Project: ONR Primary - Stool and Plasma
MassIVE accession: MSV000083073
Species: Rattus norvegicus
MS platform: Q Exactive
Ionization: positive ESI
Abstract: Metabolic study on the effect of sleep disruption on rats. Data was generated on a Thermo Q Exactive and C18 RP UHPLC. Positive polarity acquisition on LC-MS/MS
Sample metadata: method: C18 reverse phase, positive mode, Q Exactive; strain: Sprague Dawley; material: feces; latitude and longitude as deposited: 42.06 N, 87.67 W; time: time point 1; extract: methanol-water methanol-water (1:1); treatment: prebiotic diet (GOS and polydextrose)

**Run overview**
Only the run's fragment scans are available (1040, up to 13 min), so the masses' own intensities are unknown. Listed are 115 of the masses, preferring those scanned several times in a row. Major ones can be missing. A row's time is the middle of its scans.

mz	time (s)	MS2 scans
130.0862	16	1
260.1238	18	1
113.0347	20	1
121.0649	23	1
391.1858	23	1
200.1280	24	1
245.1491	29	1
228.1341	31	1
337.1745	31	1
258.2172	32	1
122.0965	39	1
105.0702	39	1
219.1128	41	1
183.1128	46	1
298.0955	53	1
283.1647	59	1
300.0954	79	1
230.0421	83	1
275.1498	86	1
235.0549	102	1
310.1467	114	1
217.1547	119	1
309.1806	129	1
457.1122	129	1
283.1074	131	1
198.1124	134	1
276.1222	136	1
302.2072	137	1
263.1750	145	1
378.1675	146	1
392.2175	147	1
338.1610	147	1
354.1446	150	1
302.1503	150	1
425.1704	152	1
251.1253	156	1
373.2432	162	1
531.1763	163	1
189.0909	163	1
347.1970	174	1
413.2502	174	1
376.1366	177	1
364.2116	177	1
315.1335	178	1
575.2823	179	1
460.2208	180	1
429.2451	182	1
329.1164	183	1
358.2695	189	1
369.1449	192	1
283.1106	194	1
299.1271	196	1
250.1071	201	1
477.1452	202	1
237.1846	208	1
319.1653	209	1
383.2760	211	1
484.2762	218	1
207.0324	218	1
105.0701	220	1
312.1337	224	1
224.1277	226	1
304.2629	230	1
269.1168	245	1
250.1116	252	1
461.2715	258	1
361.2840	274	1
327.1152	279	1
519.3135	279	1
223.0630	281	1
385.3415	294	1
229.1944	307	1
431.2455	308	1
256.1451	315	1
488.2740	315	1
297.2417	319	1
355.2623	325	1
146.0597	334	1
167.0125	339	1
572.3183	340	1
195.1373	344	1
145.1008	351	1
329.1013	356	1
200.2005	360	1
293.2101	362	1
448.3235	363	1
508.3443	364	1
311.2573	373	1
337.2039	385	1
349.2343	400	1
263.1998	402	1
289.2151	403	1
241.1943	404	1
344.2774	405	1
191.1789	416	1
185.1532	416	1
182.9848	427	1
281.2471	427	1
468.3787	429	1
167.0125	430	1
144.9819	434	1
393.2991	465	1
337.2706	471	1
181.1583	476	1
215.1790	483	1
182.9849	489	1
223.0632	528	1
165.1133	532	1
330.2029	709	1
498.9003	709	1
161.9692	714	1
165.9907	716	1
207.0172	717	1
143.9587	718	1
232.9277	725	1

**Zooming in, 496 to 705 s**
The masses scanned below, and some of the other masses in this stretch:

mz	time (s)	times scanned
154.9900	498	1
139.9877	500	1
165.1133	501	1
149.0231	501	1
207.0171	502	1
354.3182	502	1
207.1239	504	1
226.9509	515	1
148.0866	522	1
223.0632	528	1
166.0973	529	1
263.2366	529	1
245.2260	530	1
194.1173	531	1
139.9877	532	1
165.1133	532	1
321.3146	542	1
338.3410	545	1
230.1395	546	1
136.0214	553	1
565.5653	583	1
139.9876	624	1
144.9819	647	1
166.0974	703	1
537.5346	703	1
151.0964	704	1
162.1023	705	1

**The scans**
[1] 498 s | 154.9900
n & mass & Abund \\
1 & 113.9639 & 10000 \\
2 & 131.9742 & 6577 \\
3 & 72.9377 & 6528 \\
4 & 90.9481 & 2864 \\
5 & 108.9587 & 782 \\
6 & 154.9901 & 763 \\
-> Likely inorganic or metal-containing ion. Confidence 0.80.

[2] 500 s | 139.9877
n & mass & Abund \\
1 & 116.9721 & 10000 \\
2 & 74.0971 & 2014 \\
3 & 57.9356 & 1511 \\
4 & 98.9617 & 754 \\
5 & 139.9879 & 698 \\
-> Likely inorganic or metal-containing ion. Confidence 0.80.

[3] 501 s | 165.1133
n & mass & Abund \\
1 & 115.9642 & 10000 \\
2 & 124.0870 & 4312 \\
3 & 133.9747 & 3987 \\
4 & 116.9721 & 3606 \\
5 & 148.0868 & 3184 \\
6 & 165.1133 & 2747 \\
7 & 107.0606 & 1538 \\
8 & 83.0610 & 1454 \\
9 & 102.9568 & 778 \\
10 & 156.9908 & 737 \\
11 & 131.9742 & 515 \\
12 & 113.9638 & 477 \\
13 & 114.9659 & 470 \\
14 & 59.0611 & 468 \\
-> Best ion formula, uncertain: C8H13N4+. This scan alone may not settle the call. Some main peaks are unassigned, so the spectrum may be mixed.

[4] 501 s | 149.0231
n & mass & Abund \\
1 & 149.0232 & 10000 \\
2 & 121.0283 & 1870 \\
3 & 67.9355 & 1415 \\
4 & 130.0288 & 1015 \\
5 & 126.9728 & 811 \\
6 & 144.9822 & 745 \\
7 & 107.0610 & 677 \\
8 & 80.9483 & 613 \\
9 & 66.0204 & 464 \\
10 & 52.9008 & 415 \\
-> Best ion formula, uncertain: C8H5O3+.

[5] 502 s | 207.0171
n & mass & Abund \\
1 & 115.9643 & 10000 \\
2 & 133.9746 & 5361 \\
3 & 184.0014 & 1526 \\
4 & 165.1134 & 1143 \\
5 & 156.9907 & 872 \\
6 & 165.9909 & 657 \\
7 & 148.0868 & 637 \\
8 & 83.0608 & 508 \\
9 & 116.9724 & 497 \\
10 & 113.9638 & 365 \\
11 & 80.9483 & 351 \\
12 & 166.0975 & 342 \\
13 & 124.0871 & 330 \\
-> By mass alone: 83.0608 C4H7N2+.

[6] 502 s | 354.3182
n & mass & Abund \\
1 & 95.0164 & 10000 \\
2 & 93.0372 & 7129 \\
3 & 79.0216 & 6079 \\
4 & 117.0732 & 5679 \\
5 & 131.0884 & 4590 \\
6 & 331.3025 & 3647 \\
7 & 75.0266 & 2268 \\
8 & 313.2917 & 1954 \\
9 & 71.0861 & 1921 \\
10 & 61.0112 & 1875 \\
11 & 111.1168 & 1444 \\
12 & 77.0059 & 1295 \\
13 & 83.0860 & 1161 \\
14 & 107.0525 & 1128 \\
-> By mass alone: 111.1168 C8H15+, 83.0860 C6H11+, 71.0861 C5H11+.

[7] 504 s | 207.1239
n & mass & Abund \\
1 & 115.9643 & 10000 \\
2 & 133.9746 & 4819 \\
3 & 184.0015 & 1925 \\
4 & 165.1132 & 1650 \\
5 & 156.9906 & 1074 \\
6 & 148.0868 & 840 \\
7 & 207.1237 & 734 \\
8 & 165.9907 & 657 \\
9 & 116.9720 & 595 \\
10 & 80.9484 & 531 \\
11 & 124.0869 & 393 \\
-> The ion is C10H15N4O+. Another ion of the same compound would help confirm this. Some main peaks are unassigned, so the spectrum may be mixed.

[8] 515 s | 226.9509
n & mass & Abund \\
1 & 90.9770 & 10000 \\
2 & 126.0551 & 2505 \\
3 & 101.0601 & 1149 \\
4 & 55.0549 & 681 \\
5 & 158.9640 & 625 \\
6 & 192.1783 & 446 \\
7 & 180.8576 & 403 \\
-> Likely salt cluster ion. This scan alone may not settle the call. Confidence 0.95.

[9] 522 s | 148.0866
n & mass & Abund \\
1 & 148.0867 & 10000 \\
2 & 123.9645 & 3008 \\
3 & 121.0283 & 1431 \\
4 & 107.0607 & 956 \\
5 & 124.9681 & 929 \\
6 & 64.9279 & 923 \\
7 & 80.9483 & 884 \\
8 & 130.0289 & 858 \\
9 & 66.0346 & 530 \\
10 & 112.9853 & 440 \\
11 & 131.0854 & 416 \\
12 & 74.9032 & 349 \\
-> Best ion formula, uncertain: C8H10N3+.

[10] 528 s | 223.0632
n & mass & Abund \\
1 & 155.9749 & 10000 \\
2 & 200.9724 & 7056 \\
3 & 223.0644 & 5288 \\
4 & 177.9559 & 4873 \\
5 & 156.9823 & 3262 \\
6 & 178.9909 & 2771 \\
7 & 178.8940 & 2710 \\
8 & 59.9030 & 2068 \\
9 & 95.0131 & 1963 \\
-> Likely inorganic or metal-containing ion. Confidence 0.80.

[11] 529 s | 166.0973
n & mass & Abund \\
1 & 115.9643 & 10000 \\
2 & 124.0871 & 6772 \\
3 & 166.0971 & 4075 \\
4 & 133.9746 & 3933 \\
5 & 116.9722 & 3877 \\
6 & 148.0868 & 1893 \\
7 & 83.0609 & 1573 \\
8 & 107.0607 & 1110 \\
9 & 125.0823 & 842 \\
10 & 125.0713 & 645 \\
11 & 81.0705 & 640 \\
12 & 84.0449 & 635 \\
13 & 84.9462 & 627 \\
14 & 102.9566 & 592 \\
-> The ion is C8H12N3O+. This scan alone may not settle the call. Some main peaks are unassigned, so the spectrum may be mixed.

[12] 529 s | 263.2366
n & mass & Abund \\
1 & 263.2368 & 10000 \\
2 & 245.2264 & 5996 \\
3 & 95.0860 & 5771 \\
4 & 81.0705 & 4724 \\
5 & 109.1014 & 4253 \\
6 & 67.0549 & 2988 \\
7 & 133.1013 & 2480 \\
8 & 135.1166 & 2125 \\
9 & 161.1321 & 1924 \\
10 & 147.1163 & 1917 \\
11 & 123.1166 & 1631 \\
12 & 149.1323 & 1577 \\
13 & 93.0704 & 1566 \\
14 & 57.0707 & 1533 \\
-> The ion is C18H31O+. Confidence 1.00. Class: Fatty Acyls.
Peak formulas, by exact mass: m/z 57.0707 C4H9+; m/z 67.0549 C5H7+; m/z 81.0705 C6H9+; m/z 93.0704 C7H9+; m/z 95.0860 C7H11+; m/z 109.1014 C8H13+; m/z 123.1166 C9H15+; m/z 133.1013 C10H13+; m/z 135.1166 C10H15+; m/z 147.1163 C11H15+; m/z 149.1323 C11H17+; m/z 161.1321 C12H17+; m/z 245.2264 C18H29+ loss of H2O; m/z 263.2368 C18H31O+ precursor

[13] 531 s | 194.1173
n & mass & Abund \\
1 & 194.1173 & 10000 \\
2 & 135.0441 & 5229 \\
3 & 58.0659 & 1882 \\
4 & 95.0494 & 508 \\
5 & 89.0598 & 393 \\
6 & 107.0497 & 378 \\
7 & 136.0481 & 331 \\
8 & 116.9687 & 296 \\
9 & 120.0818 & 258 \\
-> Tentatively (4-carboxyphenyl)methyl-trimethylazanium, C[N+](C)(C)Cc1ccc(C(=O)O)cc1 (C11H16NO2, [M]+). Confidence 0.56.
Structure candidates for C11H16NO2 [M]+, most likely first: (4-carboxyphenyl)methyl-trimethylazanium, C[N+](C)(C)Cc1ccc(C(=O)O)cc1 0.56; (3-carboxyphenyl)methyl-trimethylazanium, C[N+](C)(C)Cc1cccc(C(=O)O)c1 0.06; not listed 0.38
Peak formulas, by exact mass: m/z 58.0659 C3H8N+; m/z 95.0494 C6H7O+ loss of C5H9NO; m/z 107.0497 C7H7O+ loss of C4H9NO; m/z 120.0818 C8H10N+ loss of C3H6O2; m/z 135.0441 C8H7O2+ loss of C3H9N; m/z 194.1173 C11H16NO2+ precursor

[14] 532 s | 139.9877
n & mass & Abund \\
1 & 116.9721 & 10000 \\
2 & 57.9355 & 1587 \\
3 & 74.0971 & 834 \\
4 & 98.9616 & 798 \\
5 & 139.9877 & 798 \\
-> Likely inorganic or metal-containing ion. This scan alone may not settle the call. Confidence 0.78.

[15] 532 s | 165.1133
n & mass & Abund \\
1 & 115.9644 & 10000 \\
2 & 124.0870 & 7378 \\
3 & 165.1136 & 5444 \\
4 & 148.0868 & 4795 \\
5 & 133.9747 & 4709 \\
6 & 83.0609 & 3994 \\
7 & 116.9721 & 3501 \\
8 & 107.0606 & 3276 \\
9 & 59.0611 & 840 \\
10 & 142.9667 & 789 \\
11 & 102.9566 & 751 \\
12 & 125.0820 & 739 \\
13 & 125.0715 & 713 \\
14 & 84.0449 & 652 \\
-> Best ion formula, uncertain: C8H13N4+. Confidence 0.88.
Peak formulas, by exact mass: m/z 59.0611 C2H7N2+; m/z 83.0609 C4H7N2+ loss of C4H6N2; m/z 107.0606 C6H7N2+ loss of C2H6N2; m/z 124.0870 C6H10N3+ loss of C2H3N; m/z 125.0820 C5H9N4+ loss of C3H4; m/z 148.0868 C8H10N3+ loss of NH3; m/z 165.1136 C8H13N4+ precursor

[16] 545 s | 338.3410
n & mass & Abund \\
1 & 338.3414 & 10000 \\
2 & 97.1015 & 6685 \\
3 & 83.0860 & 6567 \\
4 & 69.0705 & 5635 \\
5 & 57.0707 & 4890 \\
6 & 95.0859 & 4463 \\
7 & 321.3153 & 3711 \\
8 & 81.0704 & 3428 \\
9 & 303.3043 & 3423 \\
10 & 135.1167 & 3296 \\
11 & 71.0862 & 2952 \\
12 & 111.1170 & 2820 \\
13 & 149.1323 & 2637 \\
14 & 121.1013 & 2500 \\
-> Likely formula C22H43NO ([M+H]+, ion C22H44NO+). Confidence 0.95.
Peak formulas, by exact mass: m/z 57.0707 C4H9+; m/z 69.0705 C5H9+; m/z 71.0862 C5H11+; m/z 81.0704 C6H9+; m/z 83.0860 C6H11+; m/z 95.0859 C7H11+; m/z 97.1015 C7H13+; m/z 111.1170 C8H15+; m/z 121.1013 C9H13+; m/z 135.1167 C10H15+; m/z 149.1323 C11H17+; m/z 303.3043 C22H39+ loss of H2O + NH3; m/z 321.3153 C22H41O+ loss of NH3; m/z 338.3414 C22H44NO+ precursor

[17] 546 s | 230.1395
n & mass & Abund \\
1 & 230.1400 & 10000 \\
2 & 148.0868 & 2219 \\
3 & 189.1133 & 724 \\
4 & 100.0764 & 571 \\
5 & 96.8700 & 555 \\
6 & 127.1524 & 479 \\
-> Best ion formula, uncertain: C12H16N5+. Confidence 0.81.
Peak formulas, by exact mass: m/z 148.0868 C8H10N3+ loss of C4H6N2; m/z 189.1133 C10H13N4+ loss of C2H3N; m/z 230.1400 C12H16N5+ precursor

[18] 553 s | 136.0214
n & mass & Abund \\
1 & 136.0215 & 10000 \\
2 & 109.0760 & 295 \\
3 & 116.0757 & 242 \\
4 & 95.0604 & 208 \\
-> Best ion formula, uncertain: C7H6NS+. This scan alone may not settle the call.

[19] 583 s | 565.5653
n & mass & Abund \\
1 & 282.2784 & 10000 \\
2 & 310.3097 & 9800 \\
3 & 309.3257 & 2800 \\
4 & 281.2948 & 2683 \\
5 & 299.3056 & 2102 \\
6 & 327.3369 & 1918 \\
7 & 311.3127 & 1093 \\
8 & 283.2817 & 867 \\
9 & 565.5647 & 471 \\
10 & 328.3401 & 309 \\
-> [M+H]+ of C36H72N2O2; probably N-[2-(hexadecanoylamino)ethyl]octadecanamide, CCCCCCCCCCCCCCCCCC(=O)NCCNC(=O)CCCCCCCCCCCCCCC or a near isomer. Confidence 0.73. Class: Fatty Acyls.
Peak formulas, by exact mass: m/z 281.2948 C18H37N2+; m/z 282.2784 C18H36NO+; m/z 299.3056 C18H39N2O+; m/z 309.3257 C20H41N2+; m/z 310.3097 C20H40NO+; m/z 327.3369 C20H43N2O+; m/z 565.5647 C36H73N2O2+ precursor

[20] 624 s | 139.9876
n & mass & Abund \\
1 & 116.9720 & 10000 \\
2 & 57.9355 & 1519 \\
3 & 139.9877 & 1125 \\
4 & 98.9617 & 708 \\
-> Likely inorganic or metal-containing ion. Confidence 0.80.

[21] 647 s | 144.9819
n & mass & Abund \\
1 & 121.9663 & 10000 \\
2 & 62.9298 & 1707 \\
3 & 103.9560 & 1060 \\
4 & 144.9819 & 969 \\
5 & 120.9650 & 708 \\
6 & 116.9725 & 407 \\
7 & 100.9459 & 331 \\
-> Likely inorganic or metal-containing ion. Confidence 0.80.

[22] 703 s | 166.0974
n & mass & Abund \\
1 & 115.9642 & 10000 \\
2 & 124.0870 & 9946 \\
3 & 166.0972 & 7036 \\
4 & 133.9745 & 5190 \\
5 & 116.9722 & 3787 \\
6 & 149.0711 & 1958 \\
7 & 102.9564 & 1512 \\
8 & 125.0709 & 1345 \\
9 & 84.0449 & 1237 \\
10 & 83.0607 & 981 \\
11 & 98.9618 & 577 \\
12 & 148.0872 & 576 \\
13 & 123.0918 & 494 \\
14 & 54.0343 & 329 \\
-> The ion is C8H12N3O+. This scan alone may not settle the call.

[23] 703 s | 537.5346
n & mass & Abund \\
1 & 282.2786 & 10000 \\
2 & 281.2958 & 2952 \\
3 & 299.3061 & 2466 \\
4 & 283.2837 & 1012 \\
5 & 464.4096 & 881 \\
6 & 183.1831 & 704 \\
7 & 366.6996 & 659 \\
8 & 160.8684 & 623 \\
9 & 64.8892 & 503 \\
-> [M+H]+ of C34H68N2O2; a weak lead is N-[2-(hexadecanoylamino)ethyl]hexadecanamide, CCCCCCCCCCCCCCCC(=O)NCCNC(=O)CCCCCCCCCCCCCCC or something close to it. Confidence 0.67. Class: Fatty Acyls.
Peak formulas, by exact mass: m/z 281.2958 C18H37N2+; m/z 282.2786 C18H36NO+; m/z 299.3061 C18H39N2O+

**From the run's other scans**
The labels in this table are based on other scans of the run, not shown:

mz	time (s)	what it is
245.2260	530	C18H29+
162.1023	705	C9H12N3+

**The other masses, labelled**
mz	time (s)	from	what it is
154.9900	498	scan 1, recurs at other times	probably an inorganic or metal-containing ion (perhaps background, or a peak's tail)
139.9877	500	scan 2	probably an inorganic or metal-containing ion
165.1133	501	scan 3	tentatively C8H13N4+ (the spectrum may be mixed)
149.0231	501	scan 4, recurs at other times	tentatively C8H5O3+ (perhaps background, or a peak's tail)
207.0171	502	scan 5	unknown
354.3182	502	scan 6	unknown
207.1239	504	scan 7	probably C10H15N4O+ (the spectrum may be mixed)
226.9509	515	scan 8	probably a salt cluster ion
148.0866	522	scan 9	tentatively C8H10N3+
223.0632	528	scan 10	probably an inorganic or metal-containing ion
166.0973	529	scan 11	probably C8H12N3O+ (the spectrum may be mixed)
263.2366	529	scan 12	C18H31O+
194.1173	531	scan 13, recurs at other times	tentatively (4-carboxyphenyl)methyl-trimethylazanium, C11H16NO2 [M]+, usually a lab contaminant (perhaps background, or a peak's tail)
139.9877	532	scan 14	probably an inorganic or metal-containing ion
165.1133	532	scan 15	tentatively C8H13N4+
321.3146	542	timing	probably [M+H-NH3]+ of the molecule that gives 338.3410 (C22H43NO)
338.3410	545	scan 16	probably C22H43NO [M+H]+
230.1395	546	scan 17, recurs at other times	tentatively C12H16N5+ (perhaps background, or a peak's tail)
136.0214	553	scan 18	tentatively C7H6NS+
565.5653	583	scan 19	likely N-[2-(hexadecanoylamino)ethyl]octadecanamide or an isomer, C36H72N2O2 [M+H]+, usually a lab contaminant
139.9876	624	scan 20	probably an inorganic or metal-containing ion
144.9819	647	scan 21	probably an inorganic or metal-containing ion
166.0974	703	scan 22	probably C8H12N3O+
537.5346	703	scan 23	tentatively N-[2-(hexadecanoylamino)ethyl]hexadecanamide or an isomer, C34H68N2O2 [M+H]+, usually a lab contaminant
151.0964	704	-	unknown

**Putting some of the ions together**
- At 545 s, 2 masses probably come from one molecule, C22H43NO: 338.3410 [M+H]+ and 321.3146 [M+H-NH3]+.